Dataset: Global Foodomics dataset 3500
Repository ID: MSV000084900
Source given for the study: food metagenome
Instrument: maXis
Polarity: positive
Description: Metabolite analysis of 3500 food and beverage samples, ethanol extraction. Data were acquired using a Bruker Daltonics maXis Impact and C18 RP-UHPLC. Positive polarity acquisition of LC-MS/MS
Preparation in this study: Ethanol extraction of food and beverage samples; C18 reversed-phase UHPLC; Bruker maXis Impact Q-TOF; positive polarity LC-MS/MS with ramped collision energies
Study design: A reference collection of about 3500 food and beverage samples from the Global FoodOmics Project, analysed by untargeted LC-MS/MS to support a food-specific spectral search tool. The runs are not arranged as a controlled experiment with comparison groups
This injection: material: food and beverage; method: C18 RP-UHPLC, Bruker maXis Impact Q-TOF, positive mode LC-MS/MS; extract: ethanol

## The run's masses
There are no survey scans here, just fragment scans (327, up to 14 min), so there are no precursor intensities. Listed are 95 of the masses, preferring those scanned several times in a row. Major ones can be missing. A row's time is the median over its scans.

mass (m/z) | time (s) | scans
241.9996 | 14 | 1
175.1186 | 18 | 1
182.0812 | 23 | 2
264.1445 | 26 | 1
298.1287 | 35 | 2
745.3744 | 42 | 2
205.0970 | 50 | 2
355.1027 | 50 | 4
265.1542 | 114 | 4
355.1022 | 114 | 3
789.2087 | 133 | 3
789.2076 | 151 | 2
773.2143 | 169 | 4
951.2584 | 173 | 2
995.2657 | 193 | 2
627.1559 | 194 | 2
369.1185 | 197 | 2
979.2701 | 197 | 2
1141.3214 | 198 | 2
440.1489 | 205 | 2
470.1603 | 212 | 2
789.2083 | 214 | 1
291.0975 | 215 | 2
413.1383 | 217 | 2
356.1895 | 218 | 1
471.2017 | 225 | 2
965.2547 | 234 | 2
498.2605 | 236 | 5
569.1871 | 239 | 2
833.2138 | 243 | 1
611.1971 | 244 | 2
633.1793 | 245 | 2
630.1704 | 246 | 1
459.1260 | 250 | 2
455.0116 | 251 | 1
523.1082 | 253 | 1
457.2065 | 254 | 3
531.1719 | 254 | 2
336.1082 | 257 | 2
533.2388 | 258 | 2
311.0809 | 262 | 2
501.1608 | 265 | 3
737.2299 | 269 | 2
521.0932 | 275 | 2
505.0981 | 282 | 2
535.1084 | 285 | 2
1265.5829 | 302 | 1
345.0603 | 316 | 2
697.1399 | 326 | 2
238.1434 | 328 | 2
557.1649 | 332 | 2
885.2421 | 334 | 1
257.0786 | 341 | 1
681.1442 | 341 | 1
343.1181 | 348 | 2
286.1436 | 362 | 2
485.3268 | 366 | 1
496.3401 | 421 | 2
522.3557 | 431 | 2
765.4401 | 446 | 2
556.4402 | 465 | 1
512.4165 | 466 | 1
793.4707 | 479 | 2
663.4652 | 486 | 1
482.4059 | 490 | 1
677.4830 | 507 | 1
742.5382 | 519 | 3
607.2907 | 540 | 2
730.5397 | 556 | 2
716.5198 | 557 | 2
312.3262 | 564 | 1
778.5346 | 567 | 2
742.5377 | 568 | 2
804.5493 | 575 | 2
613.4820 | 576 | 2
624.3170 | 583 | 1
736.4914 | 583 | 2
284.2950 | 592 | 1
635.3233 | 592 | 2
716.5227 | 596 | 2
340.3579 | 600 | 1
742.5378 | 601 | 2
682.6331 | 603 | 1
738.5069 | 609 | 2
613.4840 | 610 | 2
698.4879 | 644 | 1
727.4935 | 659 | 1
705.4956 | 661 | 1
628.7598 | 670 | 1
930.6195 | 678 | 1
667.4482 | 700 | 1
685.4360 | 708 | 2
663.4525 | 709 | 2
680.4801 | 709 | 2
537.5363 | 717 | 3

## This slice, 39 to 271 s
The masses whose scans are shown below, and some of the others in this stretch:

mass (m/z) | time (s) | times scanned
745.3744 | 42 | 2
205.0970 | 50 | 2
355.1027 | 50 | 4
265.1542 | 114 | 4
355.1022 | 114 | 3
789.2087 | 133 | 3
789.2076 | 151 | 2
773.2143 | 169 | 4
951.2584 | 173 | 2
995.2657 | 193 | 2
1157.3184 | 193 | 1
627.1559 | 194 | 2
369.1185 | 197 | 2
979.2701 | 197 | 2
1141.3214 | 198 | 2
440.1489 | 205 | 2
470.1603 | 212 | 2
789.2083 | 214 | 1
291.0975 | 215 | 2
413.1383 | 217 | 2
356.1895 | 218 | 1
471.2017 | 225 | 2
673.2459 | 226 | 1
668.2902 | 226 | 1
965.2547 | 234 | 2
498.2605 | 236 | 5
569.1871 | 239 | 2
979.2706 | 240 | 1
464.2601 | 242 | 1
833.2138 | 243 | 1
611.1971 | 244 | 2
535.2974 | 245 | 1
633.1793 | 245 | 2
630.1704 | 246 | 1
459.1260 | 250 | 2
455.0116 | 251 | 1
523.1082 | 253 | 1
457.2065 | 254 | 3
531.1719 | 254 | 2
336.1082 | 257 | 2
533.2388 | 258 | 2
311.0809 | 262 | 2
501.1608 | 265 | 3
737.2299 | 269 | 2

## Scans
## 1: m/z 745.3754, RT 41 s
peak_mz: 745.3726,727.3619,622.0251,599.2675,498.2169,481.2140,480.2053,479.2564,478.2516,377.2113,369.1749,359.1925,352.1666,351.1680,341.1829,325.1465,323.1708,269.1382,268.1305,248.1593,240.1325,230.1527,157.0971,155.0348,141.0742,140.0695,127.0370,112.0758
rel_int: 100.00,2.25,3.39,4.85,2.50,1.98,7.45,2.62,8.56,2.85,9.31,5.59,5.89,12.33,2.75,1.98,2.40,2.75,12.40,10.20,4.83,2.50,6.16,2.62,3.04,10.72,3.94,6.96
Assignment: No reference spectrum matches. No formula scored well. Fragments with one fitting formula: 155.0348 C7H7O4+, 112.0758 C6H10NO+.

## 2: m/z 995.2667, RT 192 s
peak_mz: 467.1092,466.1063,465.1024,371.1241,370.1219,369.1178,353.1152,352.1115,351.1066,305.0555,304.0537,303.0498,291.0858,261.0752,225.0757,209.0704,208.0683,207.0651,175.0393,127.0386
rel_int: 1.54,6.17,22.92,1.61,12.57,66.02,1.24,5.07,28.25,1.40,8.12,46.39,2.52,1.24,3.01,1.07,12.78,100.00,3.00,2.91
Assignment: Likely formula C44H50O26 ([M+H]+, ion C44H51O26+). Confidence 0.96. Likely class: Flavonoids.
Peak assignments:
  207.0651: C11H11O4+
  303.0498: C15H11O7+
  351.1066: C17H19O8+
  369.1178: C17H21O9+
  465.1024: C21H21O12+
Ranked candidates for C44H50O26 [M+H]+:
  13% COc1cc(C=CC(=O)OC2C(OC3C(Oc4c(-c5ccc(O)c(O)c5)oc5cc(OC6OC(CO)C(O)C(O)C6O)cc(O)c5c4=O)OC(CO)C(O)C3O)OC(CO)C(O)C2O)cc(OC)c1O
  7% COc1cc(C=CC(=O)OCC2OC(OC3C(Oc4c(-c5ccc(O)c(O)c5)oc5cc(OC6OC(CO)C(O)C(O)C6O)cc(O)c5c4=O)OC(CO)C(O)C3O)C(O)C(O)C2O)cc(OC)c1O
  6% COc1cc(C=CC(=O)OC2C(OCC3OC(Oc4cc(O)c5c(=O)c(OC6OC(CO)C(O)C(O)C6O)c(-c6ccc(O)c(O)c6)oc5c4)C(O)C(O)C3O)OC(CO)C(O)C2O)cc(OC)c1O
  3% COc1cc(C=CC(=O)OCC2OC(OC3C(Oc4c(-c5ccc(O)c(O)c5)oc5cc(O)cc(O)c5c4=O)OC(CO)C(O)C3O)C(OC3OC(CO)C(O)C(O)C3O)C(O)C2O)cc(OC)c1O (in silico)
  71% other

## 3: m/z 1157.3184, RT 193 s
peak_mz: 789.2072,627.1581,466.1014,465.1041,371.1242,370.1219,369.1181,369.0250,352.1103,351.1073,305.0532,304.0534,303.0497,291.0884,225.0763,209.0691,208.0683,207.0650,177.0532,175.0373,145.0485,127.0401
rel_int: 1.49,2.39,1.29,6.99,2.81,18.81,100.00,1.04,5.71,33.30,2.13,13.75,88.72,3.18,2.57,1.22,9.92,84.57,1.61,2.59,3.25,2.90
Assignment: Tentative composition C50H61O31+. Confidence 0.76.
Peak assignments:
  207.0650: C11H11O4+
  303.0497: C15H11O7+
  351.1073: C17H19O8+
  369.1181: C17H21O9+
  465.1041: C21H21O12+
Ranked candidates for C50H60O31 [M+H]+:
  10% COc1cc(C=CC(=O)OC2C(OC3C(Oc4c(-c5ccc(O)c(O)c5)oc5cc(OC6OC(CO)C(OC7OC(CO)C(O)C(O)C7O)C(O)C6O)cc(O)c5c4=O)OC(CO)C(O)C3O)OC(CO)C(O)C2O)cc(OC)c1O
  90% other

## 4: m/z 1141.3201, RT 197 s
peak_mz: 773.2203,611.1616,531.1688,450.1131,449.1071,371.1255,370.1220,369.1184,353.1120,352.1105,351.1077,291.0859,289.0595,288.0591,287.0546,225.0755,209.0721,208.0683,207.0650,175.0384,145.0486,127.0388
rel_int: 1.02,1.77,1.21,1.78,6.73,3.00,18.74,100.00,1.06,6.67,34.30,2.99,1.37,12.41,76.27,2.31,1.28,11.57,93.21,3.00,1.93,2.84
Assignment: Tentatively COc1cc(C=CC(=O)OC2C(OC3C(Oc4c(-c5ccc(O)cc5)oc5cc(OC6OC(CO)C(OC7OC(CO)C(O)C(O)C7O)C(O)C6O)cc(O)c5c4=O)OC(CO)C(O)C3O)OC(CO)C(O)C2O)cc(OC)c1O or a related isomer (C50H60O30, [M+H]+). Confidence 0.50.
Peak assignments:
  207.0650: C11H11O4+
  287.0546: C15H11O6+
  351.1077: C17H19O8+
  369.1184: C17H21O9+
  449.1071: C21H21O11+

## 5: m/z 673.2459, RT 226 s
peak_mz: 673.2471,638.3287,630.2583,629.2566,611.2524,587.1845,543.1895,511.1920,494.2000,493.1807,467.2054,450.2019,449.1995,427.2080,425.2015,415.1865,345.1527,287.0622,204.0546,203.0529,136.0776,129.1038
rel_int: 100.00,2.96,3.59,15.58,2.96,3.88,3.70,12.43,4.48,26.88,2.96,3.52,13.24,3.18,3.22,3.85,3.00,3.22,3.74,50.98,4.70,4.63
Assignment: Tentatively CC1(C)OC2CC(=O)OCC23C1CC(=O)C1(C)C3CCC(C)(C(OC2OC(CO)C(O)C(O)C2O)c2ccoc2)C12OC2C(=O)O or a related isomer (C32H42O14, [M+Na]+). Confidence 0.54.
Peak assignments:
  203.0529: C6H12NaO6+
  287.0622: C8H15O11+
  345.1527: C14H26NaO8+
  415.1865: C25H28NaO4+
  427.2080: C23H32NaO6+
  449.1995: C18H34NaO11+
  511.1920: C26H32NaO9+
  629.2566: C31H42NaO12+ (loss of CO2)
  673.2471: C32H42NaO14+ precursor

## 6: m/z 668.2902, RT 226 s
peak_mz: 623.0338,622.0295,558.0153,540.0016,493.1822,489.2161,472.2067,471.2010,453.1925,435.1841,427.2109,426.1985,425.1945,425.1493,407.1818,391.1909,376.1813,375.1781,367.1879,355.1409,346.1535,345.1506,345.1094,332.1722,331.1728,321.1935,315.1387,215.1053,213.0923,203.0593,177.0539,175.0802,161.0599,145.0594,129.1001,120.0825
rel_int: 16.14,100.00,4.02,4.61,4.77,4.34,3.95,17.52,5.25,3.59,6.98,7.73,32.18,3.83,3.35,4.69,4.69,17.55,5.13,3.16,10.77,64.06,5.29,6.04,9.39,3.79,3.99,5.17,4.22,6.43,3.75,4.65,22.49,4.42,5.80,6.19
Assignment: Appears at about the same time as scan 5, and the two masses fit one molecule, C32H42O14, as [M+Na]+ there and [M+NH4]+ here. That would make the ion C32H46NO14+.

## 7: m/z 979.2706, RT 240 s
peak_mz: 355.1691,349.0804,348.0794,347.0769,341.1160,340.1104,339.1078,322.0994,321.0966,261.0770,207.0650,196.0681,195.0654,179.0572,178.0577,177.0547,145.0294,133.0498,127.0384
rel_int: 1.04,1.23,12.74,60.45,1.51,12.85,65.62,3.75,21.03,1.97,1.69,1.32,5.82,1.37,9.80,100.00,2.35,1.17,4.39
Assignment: Likely formula C44H50O25 ([M+H]+, ion C44H51O25+). Confidence 0.99.
Peak assignments:
  127.0384: C6H7O3+
  177.0547: C10H9O3+
  195.0654: C10H11O4+
  321.0966: C16H17O7+
  339.1078: C16H19O8+
  347.0769: C17H15O8+
Ranked candidates for C44H50O25 [M+H]+:
  18% COc1cc(C=CC(=O)OC2C(OCC3OC(Oc4c(-c5ccc(O)c(OC)c5)oc5cc(O)c(OC)c(O)c5c4=O)C(OC4OCC(O)(CO)C4O)C(O)C3O)OC(CO)C(O)C2O)ccc1O
  82% other

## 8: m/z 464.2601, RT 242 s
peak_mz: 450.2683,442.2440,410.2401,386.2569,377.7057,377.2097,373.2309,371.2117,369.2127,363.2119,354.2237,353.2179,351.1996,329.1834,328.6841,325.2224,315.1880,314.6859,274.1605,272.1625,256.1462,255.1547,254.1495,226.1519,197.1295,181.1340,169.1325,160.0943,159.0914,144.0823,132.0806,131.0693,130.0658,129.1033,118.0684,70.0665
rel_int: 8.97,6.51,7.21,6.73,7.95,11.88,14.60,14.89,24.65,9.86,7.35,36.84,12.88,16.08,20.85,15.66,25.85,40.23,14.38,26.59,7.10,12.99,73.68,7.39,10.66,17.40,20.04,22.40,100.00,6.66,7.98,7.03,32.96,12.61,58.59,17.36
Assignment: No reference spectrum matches. No formula scored well. Fragments with one fitting formula: 159.0914 C10H11N2+, 132.0806 C9H10N+, 130.0658 C9H8N+. Possible markers: 159.0914 (tryptophan immonium), 130.0658 (indole methylene).

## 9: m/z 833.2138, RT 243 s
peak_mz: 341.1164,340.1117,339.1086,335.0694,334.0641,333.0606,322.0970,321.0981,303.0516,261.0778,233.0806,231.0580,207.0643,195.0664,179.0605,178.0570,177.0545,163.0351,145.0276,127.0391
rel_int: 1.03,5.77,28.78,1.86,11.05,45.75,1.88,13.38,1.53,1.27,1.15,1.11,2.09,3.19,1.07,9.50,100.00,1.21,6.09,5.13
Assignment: Tentatively COc1cc(C=CC(=O)OC2C(OCC3OC(Oc4c(-c5ccc(O)c(O)c5)oc5cc(O)c(OC)c(O)c5c4=O)C(O)C(O)C3O)OC(CO)C(O)C2O)ccc1O or a related isomer (C38H40O21, [M+H]+). Confidence 0.53. Likely class: Flavonoids.
Peak assignments:
  127.0391: C6H7O3+
  145.0276: C9H5O2+
  177.0545: C10H9O3+
  321.0981: C16H17O7+
  333.0606: C16H13O8+
  339.1086: C16H19O8+
Ranked candidates for C38H40O21 [M+H]+:
  15% COc1cc(C=CC(=O)OC2C(OCC3OC(Oc4c(-c5ccc(O)c(O)c5)oc5cc(O)c(OC)c(O)c5c4=O)C(O)C(O)C3O)OC(CO)C(O)C2O)ccc1O
  4% COc1cc(C=CC(=O)OC2C(OC3C(Oc4c(-c5ccc(O)c(O)c5)oc5cc(O)c(OC)c(O)c5c4=O)OC(CO)C(O)C3O)OC(CO)C(O)C2O)ccc1O (in silico)
  81% other

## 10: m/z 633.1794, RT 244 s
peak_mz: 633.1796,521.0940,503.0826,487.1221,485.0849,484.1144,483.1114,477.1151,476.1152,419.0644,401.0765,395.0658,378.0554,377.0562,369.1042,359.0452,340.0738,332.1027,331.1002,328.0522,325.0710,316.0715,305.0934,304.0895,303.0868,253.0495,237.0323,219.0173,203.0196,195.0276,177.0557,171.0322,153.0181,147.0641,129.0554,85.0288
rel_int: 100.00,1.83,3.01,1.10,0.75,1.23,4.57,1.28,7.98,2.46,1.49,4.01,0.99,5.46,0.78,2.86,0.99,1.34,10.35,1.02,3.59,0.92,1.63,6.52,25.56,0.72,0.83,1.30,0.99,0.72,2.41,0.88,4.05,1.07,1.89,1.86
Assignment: Likely Neohesperidin, COc1ccc(C2CC(=O)c3c(O)cc(OC4OC(CO)C(O)C(O)C4OC4OC(C)C(O)C(O)C4O)cc3O2)cc1O or a close isomer (C28H34O15, [M+Na]+). Confidence 0.88. Likely class: Flavonoids.
Peak assignments:
  85.0288: C4H5O2+
  129.0554: C6H9O3+
  153.0181: C7H5O4+
  177.0557: C10H9O3+
  303.0868: C16H15O6+
  325.0710: C18H13O6+
  331.1002: C12H20NaO9+
  377.0562: C10H17O15+
  487.1221: C22H24NaO11+
  521.0940: C23H21O14+
  633.1796: C28H34NaO15+ precursor
Ranked candidates for C28H34O15 [M+Na]+:
  8% Neohesperidin, COc1ccc(C2CC(=O)c3c(O)cc(OC4OC(CO)C(O)C(O)C4OC4OC(C)C(O)C(O)C4O)cc3O2)cc1O
  6% Hesperidin, COc1ccc(C2CC(=O)c3c(O)cc(OC4OC(COC5OC(C)C(O)C(O)C5O)C(O)C(O)C4O)cc3O2)cc1O
  6% COc1cc(C2CC(=O)c3c(O)cc(OC4OC(CO)C(O)C(O)C4OC4OC(C)C(O)C(O)C4O)cc3O2)ccc1O
  6% COc1ccc(C=CC(=O)c2c(O)cc(OC3OC(CO)C(O)C(O)C3OC3OC(C)C(O)C(O)C3O)cc2O)cc1O
  4% Clematin, COc1cc(C2CC(=O)c3c(O)cc(OC4OC(COC5OC(C)C(O)C(O)C5O)C(O)C(O)C4O)cc3O2)ccc1O
  70% other

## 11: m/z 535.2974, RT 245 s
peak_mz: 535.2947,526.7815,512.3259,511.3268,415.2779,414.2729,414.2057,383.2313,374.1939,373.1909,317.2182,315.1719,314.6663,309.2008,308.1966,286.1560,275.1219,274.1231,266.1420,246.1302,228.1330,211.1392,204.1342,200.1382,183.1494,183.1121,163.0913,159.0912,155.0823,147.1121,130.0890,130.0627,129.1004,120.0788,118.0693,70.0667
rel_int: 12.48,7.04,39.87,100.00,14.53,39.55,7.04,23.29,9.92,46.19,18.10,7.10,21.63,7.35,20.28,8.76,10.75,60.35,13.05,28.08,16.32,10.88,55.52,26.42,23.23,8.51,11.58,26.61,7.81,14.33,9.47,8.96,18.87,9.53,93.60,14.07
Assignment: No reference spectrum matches. No formula scored well. Fragments with one fitting formula: 159.0912 C10H11N2+, 147.1121 C6H15N2O2+. Possible markers: 159.0912 (tryptophan immonium).

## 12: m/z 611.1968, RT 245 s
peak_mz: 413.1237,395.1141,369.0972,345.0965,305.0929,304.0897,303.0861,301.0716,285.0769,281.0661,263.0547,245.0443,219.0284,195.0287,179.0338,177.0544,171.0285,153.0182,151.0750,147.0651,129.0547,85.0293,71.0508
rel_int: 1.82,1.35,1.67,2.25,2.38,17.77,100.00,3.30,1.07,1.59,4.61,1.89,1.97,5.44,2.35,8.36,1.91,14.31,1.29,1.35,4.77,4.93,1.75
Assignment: Elutes with scan 10, and the two masses fit one molecule, C28H34O15, as [M+Na]+ there and [M+H]+ here. Without that clue: Tentatively Hesperidin, COc1ccc(C2CC(=O)c3c(O)cc(OC4OC(COC5OC(C)C(O)C(O)C5O)C(O)C(O)C4O)cc3O2)cc1O or a related isomer (C28H34O15, [M+H]+). Confidence 0.52. Likely class: Flavonoids.
Peak assignments:
  85.0293: C4H5O2+
  129.0547: C6H9O3+
  153.0182: C7H5O4+
  177.0544: C10H9O3+
  195.0287: C9H7O5+
  263.0547: C13H11O6+
  303.0861: C16H15O6+

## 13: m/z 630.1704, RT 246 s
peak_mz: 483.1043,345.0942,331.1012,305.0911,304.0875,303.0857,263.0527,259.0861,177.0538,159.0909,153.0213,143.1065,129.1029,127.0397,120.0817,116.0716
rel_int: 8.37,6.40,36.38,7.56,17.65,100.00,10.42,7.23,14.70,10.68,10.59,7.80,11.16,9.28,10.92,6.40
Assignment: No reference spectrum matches. No formula scored well. Fragments with one fitting formula: 129.1029 C6H13N2O+, 127.0397 C6H7O3+, 120.0817 C8H10N+.

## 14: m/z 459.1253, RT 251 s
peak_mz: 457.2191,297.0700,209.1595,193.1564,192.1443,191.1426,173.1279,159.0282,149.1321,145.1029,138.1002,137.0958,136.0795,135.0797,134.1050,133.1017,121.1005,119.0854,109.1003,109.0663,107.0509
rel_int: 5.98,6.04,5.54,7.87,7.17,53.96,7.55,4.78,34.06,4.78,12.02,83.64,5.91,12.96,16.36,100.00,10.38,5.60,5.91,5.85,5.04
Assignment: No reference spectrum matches. No formula scored well. Fragments with one fitting formula: 149.1321 C11H17+, 133.1017 C10H13+, 121.1005 C9H13+, 119.0854 C9H11+.

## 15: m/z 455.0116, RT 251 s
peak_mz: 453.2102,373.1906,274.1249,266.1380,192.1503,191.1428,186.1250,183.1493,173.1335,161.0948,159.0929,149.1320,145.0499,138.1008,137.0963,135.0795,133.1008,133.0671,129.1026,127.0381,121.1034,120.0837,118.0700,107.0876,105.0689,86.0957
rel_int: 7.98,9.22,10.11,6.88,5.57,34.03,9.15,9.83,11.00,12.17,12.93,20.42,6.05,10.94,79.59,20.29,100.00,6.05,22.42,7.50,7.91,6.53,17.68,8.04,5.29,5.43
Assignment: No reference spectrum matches. No formula scored well. Fragments with one fitting formula: 173.1335 C13H17+, 149.1320 C11H17+, 137.0963 C9H13O+, 133.1008 C10H13+, 129.1026 C6H13N2O+, 86.0957 C5H12N+.

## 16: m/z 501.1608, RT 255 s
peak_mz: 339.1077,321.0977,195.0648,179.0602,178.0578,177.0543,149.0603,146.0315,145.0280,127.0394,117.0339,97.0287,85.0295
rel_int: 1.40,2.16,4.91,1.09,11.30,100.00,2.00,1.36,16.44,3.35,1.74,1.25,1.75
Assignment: Likely formula C22H30O14 ([M+H-H2O]+, ion C22H29O13+). Confidence 0.88. Likely class: Cinnamic acids and derivatives.
Peak assignments:
  145.0280: C9H5O2+
  177.0543: C10H9O3+
  195.0648: C10H11O4+
Ranked candidates for C22H30O14 [M+H-H2O]+:
  8% Sibiricose A5, COc1cc(C=CC(=O)OC2C(O)C(CO)OC2(CO)OC2OC(CO)C(O)C(O)C2O)ccc1O
  6% Arillatose B, COc1cc(C=CC(=O)OCC2OC(OC3(CO)OC(CO)C(O)C3O)C(O)C(O)C2O)ccc1O
  86% other

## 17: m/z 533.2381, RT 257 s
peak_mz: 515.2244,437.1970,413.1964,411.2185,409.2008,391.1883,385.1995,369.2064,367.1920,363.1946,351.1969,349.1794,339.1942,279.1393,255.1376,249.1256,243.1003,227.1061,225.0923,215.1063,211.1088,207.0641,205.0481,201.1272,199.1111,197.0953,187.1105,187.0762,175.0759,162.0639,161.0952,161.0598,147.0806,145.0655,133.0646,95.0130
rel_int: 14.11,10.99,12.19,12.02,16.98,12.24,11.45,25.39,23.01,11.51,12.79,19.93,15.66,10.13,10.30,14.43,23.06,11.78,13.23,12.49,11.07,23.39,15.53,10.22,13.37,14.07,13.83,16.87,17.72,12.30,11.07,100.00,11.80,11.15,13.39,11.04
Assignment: Tentatively Nomilinic acid, CC(=O)OC(CC(=O)O)C1(C)C(C(C)(C)O)CC(=O)C2(C)C1CCC1(C)C(c3ccoc3)OC(=O)C3OC312 or a related isomer (C28H36O10, [M+H]+). Confidence 0.51.
Peak assignments:
  95.0130: C5H3O2+
  133.0646: C9H9O+
  145.0655: C10H9O+
  147.0806: C10H11O+
  161.0598: C10H9O2+
  175.0759: C11H11O2+
  187.0762: C12H11O2+
  197.0953: C14H13O+
  199.1111: C14H15O+
  201.1272: C14H17O+
  215.1063: C14H15O2+
  225.0923: C15H13O2+
  227.1061: C15H15O2+
  255.1376: C17H19O2+
  279.1393: C19H19O2+
  339.1942: C22H27O3+
  349.1794: C23H25O3+
  351.1969: C23H27O3+
  363.1946: C24H27O3+
  367.1920: C23H27O4+
  369.2064: C23H29O4+
  385.1995: C23H29O5+
  409.2008: C25H29O5+
  411.2185: C25H31O5+
  413.1964: C24H29O6+
  437.1970: C26H29O6+
Ranked candidates for C28H36O10 [M+H]+:
  47% Nomilinic acid, CC(=O)OC(CC(=O)O)C1(C)C(C(C)(C)O)CC(=O)C2(C)C1CCC1(C)C(c3ccoc3)OC(=O)C3OC312
  6% CC(=O)OC(C)(C)C1C(=O)CC2(C)C(CCC3(C)C(c4ccoc4)OC(=O)C4OC432)C1(C)C(O)CC(=O)O
  5% CC(=O)OC1CC2C(C)(C)OC(=O)CC(O)C2(C)C2C(O)CC3(C)C(c4ccoc4)OC(=O)C4OC43C12C
  42% other

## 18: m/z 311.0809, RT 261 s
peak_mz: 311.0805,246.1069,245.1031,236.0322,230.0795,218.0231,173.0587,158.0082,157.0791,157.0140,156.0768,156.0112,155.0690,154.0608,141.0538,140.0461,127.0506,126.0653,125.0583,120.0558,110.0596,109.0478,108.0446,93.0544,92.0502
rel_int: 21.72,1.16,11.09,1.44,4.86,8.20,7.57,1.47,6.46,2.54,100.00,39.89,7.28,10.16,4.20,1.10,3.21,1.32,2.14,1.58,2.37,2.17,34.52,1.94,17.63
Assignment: [M+H]+ of C12H14N4O4S, probably Sulfadimethoxine, COc1cc(NS(=O)(=O)c2ccc(N)cc2)nc(OC)n1. Confidence 0.79. Likely class: Benzene and substituted derivatives.
Peak assignments:
  92.0502: C6H6N+ (*c1ccc(N)cc1)
  108.0446: C6H6NO+
  154.0608: C6H8N3O2+ (*Nc1cc(OC)nc(OC)n1)
  156.0112: C6H6NO2S+ (*S(=O)(=O)c1ccc(N)cc1)
  156.0768: C6H10N3O2+ (*Nc1cc(OC)nc(OC)n1)
  218.0231: C6H8N3O4S+ (*S(=O)(=O)Nc1cc(OC)nc(OC)n1)
  245.1031: C12H13N4O2+ (loss of H2O2S)
  311.0805: C12H15N4O4S+ precursor
Ranked candidates for C12H14N4O4S [M+H]+:
  79% Sulfadimethoxine, COc1cc(NS(=O)(=O)c2ccc(N)cc2)nc(OC)n1
  9% sulphamoprine, COc1cc(OC)nc(NS(=O)(=O)c2ccc(N)cc2)n1
  5% Sulfadoxine, COc1ncnc(NS(=O)(=O)c2ccc(N)cc2)c1OC
  7% other

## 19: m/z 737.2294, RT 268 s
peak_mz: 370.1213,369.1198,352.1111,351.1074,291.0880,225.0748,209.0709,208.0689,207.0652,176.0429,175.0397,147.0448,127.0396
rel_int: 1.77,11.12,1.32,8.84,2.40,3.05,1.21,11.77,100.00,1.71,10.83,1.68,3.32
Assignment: Likely formula C34H42O19 ([M+H-H2O]+, ion C34H41O18+). Confidence 0.95. Likely class: Cinnamic acids and derivatives.
Peak assignments:
  175.0397: C10H7O3+
  207.0652: C11H11O4+
  351.1074: C17H19O8+
  369.1198: C17H21O9+
Ranked candidates for C34H42O19 [M+H-H2O]+:
  6% 1,2-Disinapoylgentiobiose, COc1cc(C=CC(=O)OC2OC(COC3OC(CO)C(O)C(O)C3O)C(O)C(O)C2OC(=O)C=Cc2cc(OC)c(O)c(OC)c2)cc(OC)c1O
  6% 3',6-Disinapoylsucrose, COc1cc(C=CC(=O)OCC2OC(OC3(CO)OC(CO)C(O)C3OC(=O)C=Cc3cc(OC)c(O)c(OC)c3)C(O)C(O)C2O)cc(OC)c1O
  3% COc1cc(C=CC(=O)OCC2OC(CO)(OC3OC(CO)C(O)C(OC(=O)C=Cc4cc(OC)c(O)c(OC)c4)C3O)C(O)C2O)cc(OC)c1O
  85% other

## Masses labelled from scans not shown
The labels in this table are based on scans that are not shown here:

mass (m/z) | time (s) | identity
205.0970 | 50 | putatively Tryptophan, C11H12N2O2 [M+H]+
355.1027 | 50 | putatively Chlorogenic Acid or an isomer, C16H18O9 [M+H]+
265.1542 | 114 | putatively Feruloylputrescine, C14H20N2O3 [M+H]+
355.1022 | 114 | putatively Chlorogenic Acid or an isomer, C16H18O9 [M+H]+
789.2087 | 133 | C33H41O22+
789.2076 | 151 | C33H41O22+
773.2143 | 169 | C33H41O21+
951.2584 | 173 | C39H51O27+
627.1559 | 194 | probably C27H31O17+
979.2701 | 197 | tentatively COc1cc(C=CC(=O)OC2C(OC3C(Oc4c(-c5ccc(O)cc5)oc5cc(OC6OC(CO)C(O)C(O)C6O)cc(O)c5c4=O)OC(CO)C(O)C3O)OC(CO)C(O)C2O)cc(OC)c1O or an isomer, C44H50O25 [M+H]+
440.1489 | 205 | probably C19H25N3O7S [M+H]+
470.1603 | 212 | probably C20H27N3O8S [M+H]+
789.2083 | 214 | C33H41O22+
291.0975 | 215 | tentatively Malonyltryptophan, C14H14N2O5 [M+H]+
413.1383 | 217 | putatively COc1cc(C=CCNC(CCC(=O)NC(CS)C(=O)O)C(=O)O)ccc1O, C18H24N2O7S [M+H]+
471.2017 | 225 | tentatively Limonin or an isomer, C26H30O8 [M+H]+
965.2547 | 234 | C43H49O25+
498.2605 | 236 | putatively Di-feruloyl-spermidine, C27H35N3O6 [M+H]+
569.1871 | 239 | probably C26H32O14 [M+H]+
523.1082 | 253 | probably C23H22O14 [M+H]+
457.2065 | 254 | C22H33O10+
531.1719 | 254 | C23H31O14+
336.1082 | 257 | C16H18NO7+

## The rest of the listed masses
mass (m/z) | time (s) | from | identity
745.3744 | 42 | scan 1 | unlabelled
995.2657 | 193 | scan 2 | probably C44H50O26 [M+H]+
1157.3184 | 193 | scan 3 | tentatively C50H61O31+
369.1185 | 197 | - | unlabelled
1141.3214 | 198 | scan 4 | tentatively COc1cc(C=CC(=O)OC2C(OC3C(Oc4c(-c5ccc(O)cc5)oc5cc(OC6OC(CO)C(OC7OC(CO)C(O)C(O)C7O)C(O)C6O)cc(O)c5c4=O)OC(CO)C(O)C3O)OC(CO)C(O)C2O)cc(OC)c1O or an isomer, C50H60O30 [M+H]+
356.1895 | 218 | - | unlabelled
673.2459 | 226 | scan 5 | tentatively CC1(C)OC2CC(=O)OCC23C1CC(=O)C1(C)C3CCC(C)(C(OC2OC(CO)C(O)C(O)C2O)c2ccoc2)C12OC2C(=O)O or an isomer, C32H42O14 [M+Na]+
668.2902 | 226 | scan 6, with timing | probably [M+NH4]+ of the molecule that gives 673.2459 (C32H42O14)
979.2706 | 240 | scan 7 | probably C44H50O25 [M+H]+
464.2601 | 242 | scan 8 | unlabelled
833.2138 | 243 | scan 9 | tentatively COc1cc(C=CC(=O)OC2C(OCC3OC(Oc4c(-c5ccc(O)c(O)c5)oc5cc(O)c(OC)c(O)c5c4=O)C(O)C(O)C3O)OC(CO)C(O)C2O)ccc1O or an isomer, C38H40O21 [M+H]+
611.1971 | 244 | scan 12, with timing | tentatively Hesperidin or an isomer, C28H34O15 [M+H]+, though it may just be [M+H]+ of the molecule that gives 633.1793 (likely Neohesperidin or an isomer)
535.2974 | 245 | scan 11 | unlabelled
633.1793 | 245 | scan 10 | likely Neohesperidin or an isomer, C28H34O15 [M+Na]+
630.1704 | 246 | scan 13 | unlabelled
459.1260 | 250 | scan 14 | unlabelled
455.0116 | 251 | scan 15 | unlabelled
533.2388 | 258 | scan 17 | tentatively Nomilinic acid or an isomer, C28H36O10 [M+H]+
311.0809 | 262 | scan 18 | likely Sulfadimethoxine, C12H14N4O4S [M+H]+, often an added standard
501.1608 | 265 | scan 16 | probably C22H30O14 [M+H-H2O]+
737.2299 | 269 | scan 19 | probably C34H42O19 [M+H-H2O]+

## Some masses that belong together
- At 226 s, 2 masses probably come from one molecule, tentatively CC1(C)OC2CC(=O)OCC23C1CC(=O)C1(C)C3CCC(C)(C(OC2OC(CO)C(O)C(O)C2O)c2ccoc2)C12OC2C(=O)O or an isomer (C32H42O14): 673.2459 [M+Na]+ and 668.2902 [M+NH4]+.